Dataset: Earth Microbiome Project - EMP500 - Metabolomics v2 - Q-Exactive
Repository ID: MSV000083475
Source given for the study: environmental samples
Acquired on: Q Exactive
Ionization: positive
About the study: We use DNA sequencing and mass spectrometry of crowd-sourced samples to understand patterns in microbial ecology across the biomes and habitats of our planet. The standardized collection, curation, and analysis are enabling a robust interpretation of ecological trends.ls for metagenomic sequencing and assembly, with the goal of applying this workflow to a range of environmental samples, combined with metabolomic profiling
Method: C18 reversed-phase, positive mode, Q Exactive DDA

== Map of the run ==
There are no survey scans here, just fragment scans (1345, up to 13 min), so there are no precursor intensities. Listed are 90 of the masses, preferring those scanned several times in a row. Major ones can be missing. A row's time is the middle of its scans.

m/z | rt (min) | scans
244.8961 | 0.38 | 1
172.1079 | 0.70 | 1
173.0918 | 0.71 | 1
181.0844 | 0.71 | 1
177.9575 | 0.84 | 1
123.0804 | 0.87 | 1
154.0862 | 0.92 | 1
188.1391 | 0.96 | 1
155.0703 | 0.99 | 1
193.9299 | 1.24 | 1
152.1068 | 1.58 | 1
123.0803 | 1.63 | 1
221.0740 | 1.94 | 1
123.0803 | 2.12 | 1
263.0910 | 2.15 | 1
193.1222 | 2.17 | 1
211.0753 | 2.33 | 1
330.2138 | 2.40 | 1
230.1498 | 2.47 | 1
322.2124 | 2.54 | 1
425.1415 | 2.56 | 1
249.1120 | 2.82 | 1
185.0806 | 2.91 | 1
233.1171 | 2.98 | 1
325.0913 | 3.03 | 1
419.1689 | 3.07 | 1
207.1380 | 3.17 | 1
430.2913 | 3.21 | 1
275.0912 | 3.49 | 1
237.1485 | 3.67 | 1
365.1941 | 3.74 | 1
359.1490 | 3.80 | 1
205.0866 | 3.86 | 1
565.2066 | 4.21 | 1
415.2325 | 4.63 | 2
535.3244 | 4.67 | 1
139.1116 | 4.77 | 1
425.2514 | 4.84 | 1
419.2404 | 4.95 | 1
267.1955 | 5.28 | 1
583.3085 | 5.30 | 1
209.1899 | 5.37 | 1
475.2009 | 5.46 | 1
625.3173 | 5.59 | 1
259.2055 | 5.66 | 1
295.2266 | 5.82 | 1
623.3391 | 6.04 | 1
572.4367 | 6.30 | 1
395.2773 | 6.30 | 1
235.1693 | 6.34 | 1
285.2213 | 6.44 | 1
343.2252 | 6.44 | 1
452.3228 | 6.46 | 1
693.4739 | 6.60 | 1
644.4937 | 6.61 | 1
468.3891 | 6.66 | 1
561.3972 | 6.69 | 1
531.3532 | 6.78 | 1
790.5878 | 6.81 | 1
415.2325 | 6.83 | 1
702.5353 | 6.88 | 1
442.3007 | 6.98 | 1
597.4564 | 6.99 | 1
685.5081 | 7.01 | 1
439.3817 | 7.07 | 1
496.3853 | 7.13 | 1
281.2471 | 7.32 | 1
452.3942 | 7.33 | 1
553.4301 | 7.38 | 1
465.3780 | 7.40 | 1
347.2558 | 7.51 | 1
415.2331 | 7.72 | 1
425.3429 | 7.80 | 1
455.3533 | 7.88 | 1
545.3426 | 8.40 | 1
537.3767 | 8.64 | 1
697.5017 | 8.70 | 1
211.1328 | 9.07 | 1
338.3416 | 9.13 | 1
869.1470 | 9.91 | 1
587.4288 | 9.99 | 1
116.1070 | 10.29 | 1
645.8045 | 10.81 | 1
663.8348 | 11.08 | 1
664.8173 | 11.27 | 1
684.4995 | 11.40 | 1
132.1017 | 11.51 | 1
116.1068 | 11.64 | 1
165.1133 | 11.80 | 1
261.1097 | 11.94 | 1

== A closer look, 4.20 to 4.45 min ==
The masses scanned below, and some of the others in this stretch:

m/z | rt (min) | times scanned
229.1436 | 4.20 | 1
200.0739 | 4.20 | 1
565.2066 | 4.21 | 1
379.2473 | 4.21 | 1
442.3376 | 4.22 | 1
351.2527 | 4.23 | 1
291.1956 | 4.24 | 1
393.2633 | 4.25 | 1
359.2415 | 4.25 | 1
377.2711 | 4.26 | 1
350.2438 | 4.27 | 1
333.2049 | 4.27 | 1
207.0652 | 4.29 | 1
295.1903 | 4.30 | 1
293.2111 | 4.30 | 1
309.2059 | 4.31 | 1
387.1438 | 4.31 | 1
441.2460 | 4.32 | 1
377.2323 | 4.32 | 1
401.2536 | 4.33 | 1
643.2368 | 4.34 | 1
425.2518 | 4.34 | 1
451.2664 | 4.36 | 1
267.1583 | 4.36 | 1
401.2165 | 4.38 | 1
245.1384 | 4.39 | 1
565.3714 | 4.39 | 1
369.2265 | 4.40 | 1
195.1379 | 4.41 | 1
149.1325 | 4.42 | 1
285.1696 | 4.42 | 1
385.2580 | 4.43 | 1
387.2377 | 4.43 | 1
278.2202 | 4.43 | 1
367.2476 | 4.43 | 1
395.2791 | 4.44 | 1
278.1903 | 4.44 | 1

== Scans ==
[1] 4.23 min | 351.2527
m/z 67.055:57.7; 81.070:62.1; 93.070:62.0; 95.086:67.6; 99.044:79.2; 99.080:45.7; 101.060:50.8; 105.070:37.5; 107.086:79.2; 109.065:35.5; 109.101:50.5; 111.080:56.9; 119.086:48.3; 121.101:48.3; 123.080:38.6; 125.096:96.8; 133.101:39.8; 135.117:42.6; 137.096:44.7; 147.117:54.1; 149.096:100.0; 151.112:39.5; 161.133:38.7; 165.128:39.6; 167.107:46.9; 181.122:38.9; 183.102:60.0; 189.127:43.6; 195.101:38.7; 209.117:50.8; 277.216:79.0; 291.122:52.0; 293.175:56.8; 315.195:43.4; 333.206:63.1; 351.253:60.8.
Ion formula probably C21H35O4+.
Annotated peaks:
- m/z 67.055 C5H7+
- m/z 81.070 C6H9+
- m/z 93.070 C7H9+
- m/z 95.086 C7H11+
- m/z 99.044 C5H7O2+
- m/z 99.080 C6H11O+
- m/z 101.060 C5H9O2+
- m/z 105.070 C8H9+
- m/z 107.086 C8H11+
- m/z 109.065 C7H9O+
- m/z 109.101 C8H13+
- m/z 111.080 C7H11O+
- m/z 119.086 C9H11+
- m/z 121.101 C9H13+
- m/z 123.080 C8H11O+
- m/z 125.096 C8H13O+
- m/z 133.101 C10H13+
- m/z 135.117 C10H15+
- m/z 137.096 C9H13O+
- m/z 147.117 C11H15+
- m/z 149.096 C10H13O+
- m/z 151.112 C10H15O+
- m/z 161.133 C12H17+
- m/z 165.128 C11H17O+
- m/z 167.107 C10H15O2+
- m/z 181.122 C11H17O2+
- m/z 183.102 C10H15O3+
- m/z 189.127 C13H17O+
- m/z 195.101 C11H15O3+
- m/z 209.117 C12H17O3+
- m/z 277.216 C18H29O2+
- m/z 293.175 C17H25O4+
- m/z 351.253 C21H35O4+ (precursor)

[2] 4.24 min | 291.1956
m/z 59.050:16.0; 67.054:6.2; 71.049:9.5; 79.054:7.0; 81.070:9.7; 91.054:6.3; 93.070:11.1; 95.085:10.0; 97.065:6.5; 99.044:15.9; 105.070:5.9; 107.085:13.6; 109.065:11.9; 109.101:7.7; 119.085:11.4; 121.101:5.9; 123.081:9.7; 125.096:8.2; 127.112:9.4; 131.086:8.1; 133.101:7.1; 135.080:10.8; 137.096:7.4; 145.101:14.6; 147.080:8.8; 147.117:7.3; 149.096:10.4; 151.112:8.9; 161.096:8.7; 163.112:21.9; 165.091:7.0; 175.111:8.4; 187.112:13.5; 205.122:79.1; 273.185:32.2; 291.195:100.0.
Composition C18H27O3+; not identified further.
Annotated peaks:
- m/z 59.050 C3H7O+
- m/z 67.054 C5H7+
- m/z 71.049 C4H7O+
- m/z 79.054 C6H7+
- m/z 81.070 C6H9+
- m/z 91.054 C7H7+
- m/z 93.070 C7H9+
- m/z 95.085 C7H11+
- m/z 97.065 C6H9O+
- m/z 99.044 C5H7O2+
- m/z 105.070 C8H9+
- m/z 107.085 C8H11+
- m/z 109.065 C7H9O+
- m/z 109.101 C8H13+
- m/z 119.085 C9H11+
- m/z 121.101 C9H13+
- m/z 123.081 C8H11O+
- m/z 125.096 C8H13O+
- m/z 127.112 C8H15O+
- m/z 131.086 C10H11+
- m/z 133.101 C10H13+
- m/z 135.080 C9H11O+
- m/z 137.096 C9H13O+
- m/z 145.101 C11H13+
- m/z 147.080 C10H11O+
- m/z 147.117 C11H15+
- m/z 149.096 C10H13O+
- m/z 151.112 C10H15O+
- m/z 161.096 C11H13O+
- m/z 163.112 C11H15O+
- m/z 165.091 C10H13O2+
- m/z 175.111 C12H15O+
- m/z 187.112 C13H15O+
- m/z 205.122 C13H17O2+
- m/z 273.185 C18H25O2+
- m/z 291.195 C18H27O3+ (precursor)

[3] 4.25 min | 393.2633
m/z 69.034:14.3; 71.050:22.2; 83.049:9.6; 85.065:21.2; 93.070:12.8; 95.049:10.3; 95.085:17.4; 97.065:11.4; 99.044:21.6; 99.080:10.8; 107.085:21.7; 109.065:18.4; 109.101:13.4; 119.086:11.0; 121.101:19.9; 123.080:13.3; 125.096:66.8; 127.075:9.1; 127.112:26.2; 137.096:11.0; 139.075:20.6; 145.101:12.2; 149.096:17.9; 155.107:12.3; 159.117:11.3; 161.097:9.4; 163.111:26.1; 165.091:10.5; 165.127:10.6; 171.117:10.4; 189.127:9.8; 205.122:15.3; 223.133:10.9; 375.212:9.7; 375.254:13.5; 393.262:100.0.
Composition C23H37O5+; not identified further. This ion alone may not settle the call.
Annotated peaks:
- m/z 69.034 C4H5O+
- m/z 71.050 C4H7O+
- m/z 83.049 C5H7O+
- m/z 85.065 C5H9O+
- m/z 93.070 C7H9+
- m/z 95.049 C6H7O+
- m/z 95.085 C7H11+
- m/z 97.065 C6H9O+
- m/z 99.044 C5H7O2+
- m/z 99.080 C6H11O+
- m/z 107.085 C8H11+
- m/z 109.065 C7H9O+
- m/z 109.101 C8H13+
- m/z 119.086 C9H11+
- m/z 121.101 C9H13+
- m/z 123.080 C8H11O+
- m/z 125.096 C8H13O+
- m/z 127.075 C7H11O2+
- m/z 127.112 C8H15O+
- m/z 137.096 C9H13O+
- m/z 139.075 C8H11O2+
- m/z 145.101 C11H13+
- m/z 149.096 C10H13O+
- m/z 155.107 C9H15O2+
- m/z 159.117 C12H15+
- m/z 161.097 C11H13O+
- m/z 163.111 C11H15O+
- m/z 165.091 C10H13O2+
- m/z 165.127 C11H17O+
- m/z 171.117 C13H15+
- m/z 189.127 C13H17O+
- m/z 205.122 C13H17O2+
- m/z 223.133 C13H19O3+
- m/z 375.254 C23H35O4+
- m/z 393.262 C23H37O5+ (precursor)

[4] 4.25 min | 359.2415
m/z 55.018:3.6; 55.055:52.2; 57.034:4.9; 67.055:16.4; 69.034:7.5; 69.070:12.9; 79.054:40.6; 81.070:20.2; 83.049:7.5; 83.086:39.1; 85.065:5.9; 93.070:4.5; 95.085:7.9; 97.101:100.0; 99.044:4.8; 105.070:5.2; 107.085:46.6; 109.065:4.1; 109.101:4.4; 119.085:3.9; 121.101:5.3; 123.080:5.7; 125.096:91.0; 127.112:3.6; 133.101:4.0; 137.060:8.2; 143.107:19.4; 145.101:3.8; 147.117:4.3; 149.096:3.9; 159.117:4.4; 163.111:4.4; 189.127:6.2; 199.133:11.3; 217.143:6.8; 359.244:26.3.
Ion formula probably C19H35O6+. This ion alone may not settle the call.
Annotated peaks:
- m/z 55.055 C4H7+
- m/z 57.034 C3H5O+
- m/z 67.055 C5H7+
- m/z 69.034 C4H5O+
- m/z 69.070 C5H9+
- m/z 79.054 C6H7+
- m/z 81.070 C6H9+
- m/z 83.049 C5H7O+
- m/z 83.086 C6H11+
- m/z 85.065 C5H9O+
- m/z 93.070 C7H9+
- m/z 95.085 C7H11+
- m/z 97.101 C7H13+
- m/z 99.044 C5H7O2+
- m/z 105.070 C8H9+
- m/z 107.085 C8H11+
- m/z 109.065 C7H9O+
- m/z 109.101 C8H13+
- m/z 121.101 C9H13+
- m/z 123.080 C8H11O+
- m/z 125.096 C8H13O+
- m/z 137.060 C8H9O2+
- m/z 143.107 C8H15O2+
- m/z 147.117 C11H15+
- m/z 159.117 C12H15+
- m/z 163.111 C11H15O+
- m/z 189.127 C13H17O+
- m/z 199.133 C11H19O3+
- m/z 217.143 C11H21O4+
- m/z 359.244 C19H35O6+ (precursor)

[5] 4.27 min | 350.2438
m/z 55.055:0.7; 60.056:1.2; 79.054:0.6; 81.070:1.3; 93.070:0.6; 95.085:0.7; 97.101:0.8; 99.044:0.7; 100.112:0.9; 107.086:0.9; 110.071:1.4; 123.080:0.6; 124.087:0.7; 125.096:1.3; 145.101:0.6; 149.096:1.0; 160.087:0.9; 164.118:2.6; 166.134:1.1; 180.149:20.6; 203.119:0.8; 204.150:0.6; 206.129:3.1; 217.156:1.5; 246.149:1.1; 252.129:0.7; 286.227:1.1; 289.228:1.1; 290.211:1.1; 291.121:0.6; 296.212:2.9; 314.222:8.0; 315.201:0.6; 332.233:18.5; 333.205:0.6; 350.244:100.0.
C19H32N3O3+; most likely C19H31N3O3 as [M+H]+. No structure assigned.
Annotated peaks:
- m/z 81.070 C6H9+
- m/z 97.101 C7H13+
- m/z 100.112 C6H14N+
- m/z 107.086 C8H11+
- m/z 110.071 C5H8N3+
- m/z 125.096 C8H13O+
- m/z 149.096 C10H13O+
- m/z 160.087 C9H10N3+
- m/z 164.118 C9H14N3+
- m/z 166.134 C9H16N3+
- m/z 180.149 C10H18N3+
- m/z 206.129 C11H16N3O+
- m/z 246.149 C15H20NO2+
- m/z 286.227 C18H28N3+
- m/z 289.228 C18H29N2O+
- m/z 290.211 C18H28NO2+
- m/z 296.212 C19H26N3+
- m/z 314.222 C19H28N3O+
- m/z 332.233 C19H30N3O2+
- m/z 350.244 C19H32N3O3+ (precursor)

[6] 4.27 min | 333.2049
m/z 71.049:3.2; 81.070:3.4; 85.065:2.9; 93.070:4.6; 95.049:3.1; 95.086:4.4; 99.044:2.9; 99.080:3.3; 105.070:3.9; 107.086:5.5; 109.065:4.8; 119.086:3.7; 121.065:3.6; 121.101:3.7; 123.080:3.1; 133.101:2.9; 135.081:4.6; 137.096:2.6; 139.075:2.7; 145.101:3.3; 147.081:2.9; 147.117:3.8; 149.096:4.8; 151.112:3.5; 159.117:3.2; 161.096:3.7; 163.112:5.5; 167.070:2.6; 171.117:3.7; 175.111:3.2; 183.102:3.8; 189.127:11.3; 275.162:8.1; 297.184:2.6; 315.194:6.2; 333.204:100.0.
Composition C20H29O4+; not identified further.
Annotated peaks:
- m/z 71.049 C4H7O+
- m/z 81.070 C6H9+
- m/z 85.065 C5H9O+
- m/z 93.070 C7H9+
- m/z 95.049 C6H7O+
- m/z 95.086 C7H11+
- m/z 99.044 C5H7O2+
- m/z 99.080 C6H11O+
- m/z 105.070 C8H9+
- m/z 107.086 C8H11+
- m/z 109.065 C7H9O+
- m/z 119.086 C9H11+
- m/z 121.065 C8H9O+
- m/z 121.101 C9H13+
- m/z 123.080 C8H11O+
- m/z 133.101 C10H13+
- m/z 135.081 C9H11O+
- m/z 137.096 C9H13O+
- m/z 139.075 C8H11O2+
- m/z 145.101 C11H13+
- m/z 147.081 C10H11O+
- m/z 147.117 C11H15+
- m/z 149.096 C10H13O+
- m/z 151.112 C10H15O+
- m/z 159.117 C12H15+
- m/z 161.096 C11H13O+
- m/z 163.112 C11H15O+
- m/z 167.070 C9H11O3+
- m/z 171.117 C13H15+
- m/z 175.111 C12H15O+
- m/z 183.102 C10H15O3+
- m/z 189.127 C13H17O+
- m/z 297.184 C20H25O2+
- m/z 315.194 C20H27O3+
- m/z 333.204 C20H29O4+ (precursor)

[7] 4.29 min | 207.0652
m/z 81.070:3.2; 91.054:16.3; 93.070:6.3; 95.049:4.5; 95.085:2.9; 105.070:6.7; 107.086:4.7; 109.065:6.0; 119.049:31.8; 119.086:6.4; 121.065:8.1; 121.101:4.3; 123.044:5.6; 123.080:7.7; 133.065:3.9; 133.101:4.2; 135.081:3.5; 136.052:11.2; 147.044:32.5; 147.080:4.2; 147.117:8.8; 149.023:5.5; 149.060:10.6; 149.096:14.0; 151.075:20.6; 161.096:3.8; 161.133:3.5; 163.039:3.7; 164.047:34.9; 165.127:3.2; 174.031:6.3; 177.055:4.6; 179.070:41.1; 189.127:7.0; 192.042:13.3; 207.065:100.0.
Composition C11H11O4+; not identified further.
Annotated peaks:
- m/z 91.054 C7H7+
- m/z 93.070 C7H9+
- m/z 95.049 C6H7O+
- m/z 105.070 C8H9+
- m/z 107.086 C8H11+
- m/z 109.065 C7H9O+
- m/z 119.049 C8H7O+
- m/z 119.086 C9H11+
- m/z 121.065 C8H9O+
- m/z 123.044 C7H7O2+
- m/z 123.080 C8H11O+
- m/z 133.065 C9H9O+
- m/z 135.081 C9H11O+
- m/z 136.052 C8H8O2+•
- m/z 147.044 C9H7O2+
- m/z 149.023 C8H5O3+
- m/z 149.060 C9H9O2+
- m/z 151.075 C9H11O2+
- m/z 163.039 C9H7O3+
- m/z 164.047 C9H8O3+•
- m/z 174.031 C10H6O3+•
- m/z 177.055 C10H9O3+
- m/z 179.070 C10H11O3+
- m/z 192.042 C10H8O4+•
- m/z 207.065 C11H11O4+ (precursor)

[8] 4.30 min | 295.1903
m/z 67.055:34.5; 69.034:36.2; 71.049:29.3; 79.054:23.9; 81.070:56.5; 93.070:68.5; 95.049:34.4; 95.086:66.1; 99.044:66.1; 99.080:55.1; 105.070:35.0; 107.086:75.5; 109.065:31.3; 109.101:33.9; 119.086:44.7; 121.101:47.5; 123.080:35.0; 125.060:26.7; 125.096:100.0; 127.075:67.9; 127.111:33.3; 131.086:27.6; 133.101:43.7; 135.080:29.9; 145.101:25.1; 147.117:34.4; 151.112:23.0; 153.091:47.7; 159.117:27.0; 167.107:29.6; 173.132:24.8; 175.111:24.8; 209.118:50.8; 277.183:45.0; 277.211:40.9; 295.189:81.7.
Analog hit: FA 18:3;O2 | [M+H-H2O]+ | delta +1.9793 | +O -CH2. Ion formula C17H27O4+. Treat the relationship as a lead only.
Annotated peaks:
- m/z 67.055 C5H7+
- m/z 69.034 C4H5O+
- m/z 71.049 C4H7O+
- m/z 79.054 C6H7+
- m/z 81.070 C6H9+
- m/z 93.070 C7H9+
- m/z 95.049 C6H7O+
- m/z 95.086 C7H11+
- m/z 99.044 C5H7O2+
- m/z 99.080 C6H11O+
- m/z 105.070 C8H9+
- m/z 107.086 C8H11+
- m/z 109.065 C7H9O+
- m/z 109.101 C8H13+
- m/z 119.086 C9H11+
- m/z 121.101 C9H13+
- m/z 123.080 C8H11O+
- m/z 125.060 C7H9O2+
- m/z 125.096 C8H13O+
- m/z 127.075 C7H11O2+
- m/z 131.086 C10H11+
- m/z 133.101 C10H13+
- m/z 135.080 C9H11O+
- m/z 145.101 C11H13+
- m/z 147.117 C11H15+
- m/z 151.112 C10H15O+
- m/z 153.091 C9H13O2+
- m/z 159.117 C12H15+
- m/z 295.189 C17H27O4+ (precursor)

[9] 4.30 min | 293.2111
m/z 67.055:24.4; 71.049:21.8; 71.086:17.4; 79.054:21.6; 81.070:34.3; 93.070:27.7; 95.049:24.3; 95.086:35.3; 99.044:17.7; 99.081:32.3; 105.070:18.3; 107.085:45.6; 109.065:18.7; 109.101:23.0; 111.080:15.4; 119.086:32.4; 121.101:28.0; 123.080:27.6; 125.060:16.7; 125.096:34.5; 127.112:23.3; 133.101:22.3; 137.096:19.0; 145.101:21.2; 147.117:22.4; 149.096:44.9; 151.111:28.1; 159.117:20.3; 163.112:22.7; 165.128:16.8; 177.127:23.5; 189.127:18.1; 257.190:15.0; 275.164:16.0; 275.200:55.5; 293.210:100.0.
Composition C18H29O3+; not identified further.
Annotated peaks:
- m/z 67.055 C5H7+
- m/z 71.049 C4H7O+
- m/z 71.086 C5H11+
- m/z 79.054 C6H7+
- m/z 81.070 C6H9+
- m/z 93.070 C7H9+
- m/z 95.049 C6H7O+
- m/z 95.086 C7H11+
- m/z 99.044 C5H7O2+
- m/z 99.081 C6H11O+
- m/z 105.070 C8H9+
- m/z 107.085 C8H11+
- m/z 109.065 C7H9O+
- m/z 109.101 C8H13+
- m/z 111.080 C7H11O+
- m/z 119.086 C9H11+
- m/z 121.101 C9H13+
- m/z 123.080 C8H11O+
- m/z 125.060 C7H9O2+
- m/z 125.096 C8H13O+
- m/z 127.112 C8H15O+
- m/z 133.101 C10H13+
- m/z 137.096 C9H13O+
- m/z 145.101 C11H13+
- m/z 147.117 C11H15+
- m/z 149.096 C10H13O+
- m/z 151.111 C10H15O+
- m/z 159.117 C12H15+
- m/z 163.112 C11H15O+
- m/z 165.128 C11H17O+
- m/z 177.127 C12H17O+
- m/z 189.127 C13H17O+
- m/z 257.190 C18H25O+
- m/z 275.200 C18H27O2+
- m/z 293.210 C18H29O3+ (precursor)

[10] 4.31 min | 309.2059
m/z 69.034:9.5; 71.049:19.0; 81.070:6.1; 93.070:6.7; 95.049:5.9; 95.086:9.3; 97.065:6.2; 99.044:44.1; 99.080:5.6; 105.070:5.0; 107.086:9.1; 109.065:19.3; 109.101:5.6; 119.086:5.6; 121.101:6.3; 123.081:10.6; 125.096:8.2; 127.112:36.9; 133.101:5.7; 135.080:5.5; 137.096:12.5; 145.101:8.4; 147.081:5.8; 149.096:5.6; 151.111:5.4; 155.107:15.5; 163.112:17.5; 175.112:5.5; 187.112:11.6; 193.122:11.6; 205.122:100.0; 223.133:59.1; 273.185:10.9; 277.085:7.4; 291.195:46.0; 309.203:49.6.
Composition C18H29O4+; not identified further.
Annotated peaks:
- m/z 69.034 C4H5O+
- m/z 71.049 C4H7O+
- m/z 81.070 C6H9+
- m/z 93.070 C7H9+
- m/z 95.049 C6H7O+
- m/z 95.086 C7H11+
- m/z 97.065 C6H9O+
- m/z 99.044 C5H7O2+
- m/z 99.080 C6H11O+
- m/z 105.070 C8H9+
- m/z 107.086 C8H11+
- m/z 109.065 C7H9O+
- m/z 109.101 C8H13+
- m/z 119.086 C9H11+
- m/z 121.101 C9H13+
- m/z 123.081 C8H11O+
- m/z 125.096 C8H13O+
- m/z 127.112 C8H15O+
- m/z 133.101 C10H13+
- m/z 135.080 C9H11O+
- m/z 137.096 C9H13O+
- m/z 145.101 C11H13+
- m/z 147.081 C10H11O+
- m/z 149.096 C10H13O+
- m/z 151.111 C10H15O+
- m/z 155.107 C9H15O2+
- m/z 163.112 C11H15O+
- m/z 175.112 C12H15O+
- m/z 193.122 C12H17O2+
- m/z 205.122 C13H17O2+
- m/z 223.133 C13H19O3+
- m/z 273.185 C18H25O2+
- m/z 291.195 C18H27O3+
- m/z 309.203 C18H29O4+ (precursor)

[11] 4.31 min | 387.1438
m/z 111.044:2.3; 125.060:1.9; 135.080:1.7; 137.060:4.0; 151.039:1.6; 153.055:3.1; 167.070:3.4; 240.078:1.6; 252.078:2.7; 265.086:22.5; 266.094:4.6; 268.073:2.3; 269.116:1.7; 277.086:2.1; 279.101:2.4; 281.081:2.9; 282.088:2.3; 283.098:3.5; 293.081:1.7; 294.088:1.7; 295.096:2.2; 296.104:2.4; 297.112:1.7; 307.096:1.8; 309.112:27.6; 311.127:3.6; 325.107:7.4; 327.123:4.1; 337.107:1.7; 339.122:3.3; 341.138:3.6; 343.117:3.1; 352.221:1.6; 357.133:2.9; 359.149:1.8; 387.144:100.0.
Composition C21H23O7+; not identified further.
Annotated peaks:
- m/z 111.044 C6H7O2+
- m/z 125.060 C7H9O2+
- m/z 135.080 C9H11O+
- m/z 137.060 C8H9O2+
- m/z 151.039 C8H7O3+
- m/z 153.055 C8H9O3+
- m/z 167.070 C9H11O3+
- m/z 265.086 C17H13O3+
- m/z 266.094 C17H14O3+•
- m/z 277.086 C18H13O3+
- m/z 279.101 C18H15O3+
- m/z 281.081 C17H13O4+
- m/z 293.081 C18H13O4+
- m/z 295.096 C18H15O4+
- m/z 297.112 C18H17O4+
- m/z 307.096 C19H15O4+
- m/z 309.112 C19H17O4+
- m/z 311.127 C19H19O4+
- m/z 325.107 C19H17O5+
- m/z 327.123 C19H19O5+
- m/z 337.107 C20H17O5+
- m/z 339.122 C20H19O5+
- m/z 341.138 C20H21O5+
- m/z 343.117 C19H19O6+
- m/z 357.133 C20H21O6+
- m/z 359.149 C20H23O6+
- m/z 387.144 C21H23O7+ (precursor)

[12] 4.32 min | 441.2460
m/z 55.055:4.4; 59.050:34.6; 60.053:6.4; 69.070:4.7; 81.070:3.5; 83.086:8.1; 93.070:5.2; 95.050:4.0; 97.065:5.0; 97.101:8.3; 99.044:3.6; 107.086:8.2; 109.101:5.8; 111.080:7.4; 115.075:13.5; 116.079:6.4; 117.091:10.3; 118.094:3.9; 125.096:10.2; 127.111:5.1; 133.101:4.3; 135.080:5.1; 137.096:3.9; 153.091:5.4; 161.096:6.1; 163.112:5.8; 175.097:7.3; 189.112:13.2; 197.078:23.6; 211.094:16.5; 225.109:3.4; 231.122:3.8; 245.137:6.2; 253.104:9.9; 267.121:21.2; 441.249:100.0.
By mass alone: 163.112 C11H15O+, 137.096 C9H13O+, 135.080 C9H11O+, 133.101 C10H13+, 127.111 C8H15O+, 125.096 C8H13O+, 117.091 C6H13O2+, 115.075 C6H11O2+, 111.080 C7H11O+, 109.101 C8H13+, 107.086 C8H11+, 99.044 C5H7O2+, 97.101 C7H13+, 97.065 C6H9O+, 95.050 C6H7O+, 93.070 C7H9+, 83.086 C6H11+, 81.070 C6H9+, 69.070 C5H9+, 59.050 C3H7O+. Tentative formulas, best first: C21H38NaO8+ 0.17. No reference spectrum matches.

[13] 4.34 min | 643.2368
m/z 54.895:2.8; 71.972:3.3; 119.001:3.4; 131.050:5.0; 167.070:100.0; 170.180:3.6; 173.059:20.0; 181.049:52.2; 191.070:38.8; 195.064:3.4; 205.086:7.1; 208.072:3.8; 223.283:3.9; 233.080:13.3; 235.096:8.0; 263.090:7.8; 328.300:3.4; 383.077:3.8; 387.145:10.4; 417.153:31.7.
C33H39O13+; most likely C33H38O13 as [M+H]+. No structure assigned. Class: Furanoid lignans.
Annotated peaks:
- m/z 131.050 C9H7O+
- m/z 167.070 C9H11O3+
- m/z 173.059 C11H9O2+
- m/z 181.049 C9H9O4+
- m/z 191.070 C11H11O3+
- m/z 205.086 C12H13O3+
- m/z 233.080 C13H13O4+
- m/z 235.096 C13H15O4+
- m/z 387.145 C21H23O7+
- m/z 417.153 C22H25O8+

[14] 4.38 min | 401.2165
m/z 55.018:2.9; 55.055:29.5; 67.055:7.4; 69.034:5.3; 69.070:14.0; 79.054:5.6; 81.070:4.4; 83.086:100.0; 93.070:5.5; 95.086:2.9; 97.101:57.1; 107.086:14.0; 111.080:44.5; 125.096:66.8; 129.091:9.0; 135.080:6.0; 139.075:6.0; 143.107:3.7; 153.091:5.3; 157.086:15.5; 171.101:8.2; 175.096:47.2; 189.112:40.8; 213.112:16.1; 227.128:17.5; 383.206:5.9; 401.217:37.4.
Ion formula probably C20H33O8+.
Annotated peaks:
- m/z 55.055 C4H7+
- m/z 67.055 C5H7+
- m/z 69.034 C4H5O+
- m/z 69.070 C5H9+
- m/z 79.054 C6H7+
- m/z 81.070 C6H9+
- m/z 83.086 C6H11+
- m/z 93.070 C7H9+
- m/z 97.101 C7H13+
- m/z 107.086 C8H11+
- m/z 111.080 C7H11O+
- m/z 125.096 C8H13O+
- m/z 129.091 C7H13O2+
- m/z 135.080 C9H11O+
- m/z 139.075 C8H11O2+
- m/z 153.091 C9H13O2+
- m/z 157.086 C8H13O3+
- m/z 171.101 C9H15O3+
- m/z 175.096 C8H15O4+
- m/z 189.112 C9H17O4+
- m/z 213.112 C11H17O4+
- m/z 227.128 C12H19O4+
- m/z 383.206 C20H31O7+
- m/z 401.217 C20H33O8+ (precursor)

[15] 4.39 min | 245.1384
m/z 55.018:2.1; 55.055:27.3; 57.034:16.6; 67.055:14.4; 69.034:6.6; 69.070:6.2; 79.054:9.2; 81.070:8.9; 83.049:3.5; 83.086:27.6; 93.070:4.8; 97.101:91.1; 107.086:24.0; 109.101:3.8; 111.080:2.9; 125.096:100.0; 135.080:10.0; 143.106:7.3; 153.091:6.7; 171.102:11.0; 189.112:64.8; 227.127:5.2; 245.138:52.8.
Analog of Diethyl 2-methyl-3-oxosuccinate (CCOC(=O)C(=O)C(C)C(=O)OCC); mass difference +42.0470, +C3H6. Formula C12H20O5, [M+H]+. The formula is firmer than the structure.
Annotated peaks:
- m/z 55.055 C4H7+
- m/z 57.034 C3H5O+
- m/z 67.055 C5H7+
- m/z 69.034 C4H5O+
- m/z 69.070 C5H9+
- m/z 79.054 C6H7+
- m/z 81.070 C6H9+
- m/z 83.086 C6H11+
- m/z 93.070 C7H9+
- m/z 97.101 C7H13+
- m/z 107.086 C8H11+
- m/z 109.101 C8H13+
- m/z 111.080 C7H11O+
- m/z 125.096 C8H13O+
- m/z 135.080 C9H11O+
- m/z 153.091 C9H13O2+
- m/z 171.102 C9H15O3+
- m/z 189.112 C9H17O4+
- m/z 245.138 C12H21O5+ (precursor)

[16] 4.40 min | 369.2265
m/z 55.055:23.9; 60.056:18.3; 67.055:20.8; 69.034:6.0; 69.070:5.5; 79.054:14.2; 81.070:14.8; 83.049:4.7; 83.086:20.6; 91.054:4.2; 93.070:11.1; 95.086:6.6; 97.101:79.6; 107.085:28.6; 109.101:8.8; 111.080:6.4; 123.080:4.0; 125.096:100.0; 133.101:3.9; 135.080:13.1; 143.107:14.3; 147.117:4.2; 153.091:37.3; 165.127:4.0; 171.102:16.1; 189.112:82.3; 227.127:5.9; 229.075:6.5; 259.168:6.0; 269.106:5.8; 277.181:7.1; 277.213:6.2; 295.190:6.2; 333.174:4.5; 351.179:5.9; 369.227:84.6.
Composition C20H33O6+; not identified further.
Annotated peaks:
- m/z 55.055 C4H7+
- m/z 67.055 C5H7+
- m/z 69.034 C4H5O+
- m/z 69.070 C5H9+
- m/z 79.054 C6H7+
- m/z 81.070 C6H9+
- m/z 83.049 C5H7O+
- m/z 83.086 C6H11+
- m/z 91.054 C7H7+
- m/z 93.070 C7H9+
- m/z 95.086 C7H11+
- m/z 97.101 C7H13+
- m/z 107.085 C8H11+
- m/z 109.101 C8H13+
- m/z 111.080 C7H11O+
- m/z 125.096 C8H13O+
- m/z 135.080 C9H11O+
- m/z 143.107 C8H15O2+
- m/z 147.117 C11H15+
- m/z 153.091 C9H13O2+
- m/z 165.127 C11H17O+
- m/z 171.102 C9H15O3+
- m/z 189.112 C9H17O4+
- m/z 227.127 C12H19O4+
- m/z 259.168 C17H23O2+
- m/z 295.190 C17H27O4+
- m/z 369.227 C20H33O6+ (precursor)

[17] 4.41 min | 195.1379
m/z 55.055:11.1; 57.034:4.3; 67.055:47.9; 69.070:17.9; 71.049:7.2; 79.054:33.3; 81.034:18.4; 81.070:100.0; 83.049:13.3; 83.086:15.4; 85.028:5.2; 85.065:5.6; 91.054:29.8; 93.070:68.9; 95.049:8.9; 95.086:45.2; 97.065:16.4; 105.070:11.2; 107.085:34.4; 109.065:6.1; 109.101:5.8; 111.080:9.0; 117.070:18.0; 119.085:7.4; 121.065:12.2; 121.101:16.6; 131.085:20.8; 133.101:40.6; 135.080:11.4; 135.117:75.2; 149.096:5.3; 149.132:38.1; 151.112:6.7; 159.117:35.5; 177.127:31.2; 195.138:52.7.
Composition C12H19O2+; not identified further.
Annotated peaks:
- m/z 55.055 C4H7+
- m/z 57.034 C3H5O+
- m/z 67.055 C5H7+
- m/z 69.070 C5H9+
- m/z 71.049 C4H7O+
- m/z 79.054 C6H7+
- m/z 81.034 C5H5O+
- m/z 81.070 C6H9+
- m/z 83.049 C5H7O+
- m/z 83.086 C6H11+
- m/z 85.028 C4H5O2+
- m/z 85.065 C5H9O+
- m/z 91.054 C7H7+
- m/z 93.070 C7H9+
- m/z 95.049 C6H7O+
- m/z 95.086 C7H11+
- m/z 97.065 C6H9O+
- m/z 105.070 C8H9+
- m/z 107.085 C8H11+
- m/z 109.065 C7H9O+
- m/z 109.101 C8H13+
- m/z 111.080 C7H11O+
- m/z 117.070 C9H9+
- m/z 119.085 C9H11+
- m/z 121.065 C8H9O+
- m/z 121.101 C9H13+
- m/z 131.085 C10H11+
- m/z 133.101 C10H13+
- m/z 135.080 C9H11O+
- m/z 135.117 C10H15+
- m/z 149.096 C10H13O+
- m/z 149.132 C11H17+
- m/z 151.112 C10H15O+
- m/z 159.117 C12H15+
- m/z 177.127 C12H17O+
- m/z 195.138 C12H19O2+ (precursor)

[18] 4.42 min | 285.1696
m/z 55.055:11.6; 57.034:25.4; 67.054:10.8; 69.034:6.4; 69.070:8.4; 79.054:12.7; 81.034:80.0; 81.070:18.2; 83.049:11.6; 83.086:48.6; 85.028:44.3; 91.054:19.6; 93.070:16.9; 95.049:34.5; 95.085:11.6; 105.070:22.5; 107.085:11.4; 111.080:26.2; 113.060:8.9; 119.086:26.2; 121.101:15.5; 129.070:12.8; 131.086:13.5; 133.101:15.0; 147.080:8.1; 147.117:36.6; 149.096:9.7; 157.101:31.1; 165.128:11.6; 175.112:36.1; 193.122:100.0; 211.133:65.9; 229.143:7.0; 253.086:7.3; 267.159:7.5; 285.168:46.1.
Composition C15H25O5+; not identified further.
Annotated peaks:
- m/z 55.055 C4H7+
- m/z 57.034 C3H5O+
- m/z 67.054 C5H7+
- m/z 69.034 C4H5O+
- m/z 69.070 C5H9+
- m/z 79.054 C6H7+
- m/z 81.034 C5H5O+
- m/z 81.070 C6H9+
- m/z 83.049 C5H7O+
- m/z 83.086 C6H11+
- m/z 85.028 C4H5O2+
- m/z 91.054 C7H7+
- m/z 93.070 C7H9+
- m/z 95.049 C6H7O+
- m/z 95.085 C7H11+
- m/z 105.070 C8H9+
- m/z 107.085 C8H11+
- m/z 111.080 C7H11O+
- m/z 113.060 C6H9O2+
- m/z 119.086 C9H11+
- m/z 121.101 C9H13+
- m/z 129.070 C10H9+
- m/z 131.086 C10H11+
- m/z 133.101 C10H13+
- m/z 147.080 C10H11O+
- m/z 147.117 C11H15+
- m/z 149.096 C10H13O+
- m/z 157.101 C12H13+
- m/z 165.128 C11H17O+
- m/z 175.112 C12H15O+
- m/z 193.122 C12H17O2+
- m/z 211.133 C12H19O3+
- m/z 229.143 C12H21O4+
- m/z 267.159 C15H23O4+
- m/z 285.168 C15H25O5+ (precursor)

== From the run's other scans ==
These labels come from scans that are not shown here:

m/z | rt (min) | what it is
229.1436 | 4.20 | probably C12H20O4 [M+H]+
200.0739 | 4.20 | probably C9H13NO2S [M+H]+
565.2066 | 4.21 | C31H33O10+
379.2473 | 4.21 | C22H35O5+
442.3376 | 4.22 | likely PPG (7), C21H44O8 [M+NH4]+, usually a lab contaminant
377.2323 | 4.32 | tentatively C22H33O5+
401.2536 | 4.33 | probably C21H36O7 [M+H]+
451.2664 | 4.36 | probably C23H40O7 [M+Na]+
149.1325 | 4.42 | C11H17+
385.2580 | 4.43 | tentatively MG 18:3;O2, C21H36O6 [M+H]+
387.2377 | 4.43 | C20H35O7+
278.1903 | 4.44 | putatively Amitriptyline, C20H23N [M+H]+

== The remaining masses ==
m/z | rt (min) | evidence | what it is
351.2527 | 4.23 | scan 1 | tentatively C21H35O4+
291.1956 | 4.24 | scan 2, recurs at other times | C18H27O3+ (perhaps background, or a peak's tail)
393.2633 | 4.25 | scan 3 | probably C23H37O5+
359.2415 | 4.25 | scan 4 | tentatively C19H35O6+
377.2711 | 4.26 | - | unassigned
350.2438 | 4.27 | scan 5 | probably C19H31N3O3 [M+H]+
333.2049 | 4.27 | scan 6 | C20H29O4+
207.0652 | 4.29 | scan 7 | C11H11O4+
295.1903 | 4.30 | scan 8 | C17H27O4+
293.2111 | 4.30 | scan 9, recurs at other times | C18H29O3+ (perhaps background, or a peak's tail)
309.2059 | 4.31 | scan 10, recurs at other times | C18H29O4+ (perhaps background, or a peak's tail)
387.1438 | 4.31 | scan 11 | C21H23O7+
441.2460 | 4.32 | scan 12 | unassigned
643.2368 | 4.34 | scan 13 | probably C33H38O13 [M+H]+
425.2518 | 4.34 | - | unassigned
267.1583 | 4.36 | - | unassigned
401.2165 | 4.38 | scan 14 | tentatively C20H33O8+
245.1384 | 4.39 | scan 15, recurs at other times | probably C12H20O5 [M+H]+ (perhaps background, or a peak's tail)
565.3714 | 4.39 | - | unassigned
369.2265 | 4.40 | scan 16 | C20H33O6+
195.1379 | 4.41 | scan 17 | C12H19O2+
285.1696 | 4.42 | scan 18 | C15H25O5+
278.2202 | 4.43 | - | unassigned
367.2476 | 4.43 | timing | probably [M+H-H2O]+ of the molecule that gives 385.2580 (tentatively MG 18:3;O2)
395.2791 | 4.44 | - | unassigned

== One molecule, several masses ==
- At 4.43 min, 2 masses probably come from one molecule, tentatively MG 18:3;O2 (C21H36O6): 385.2580 [M+H]+ and 367.2476 [M+H-H2O]+.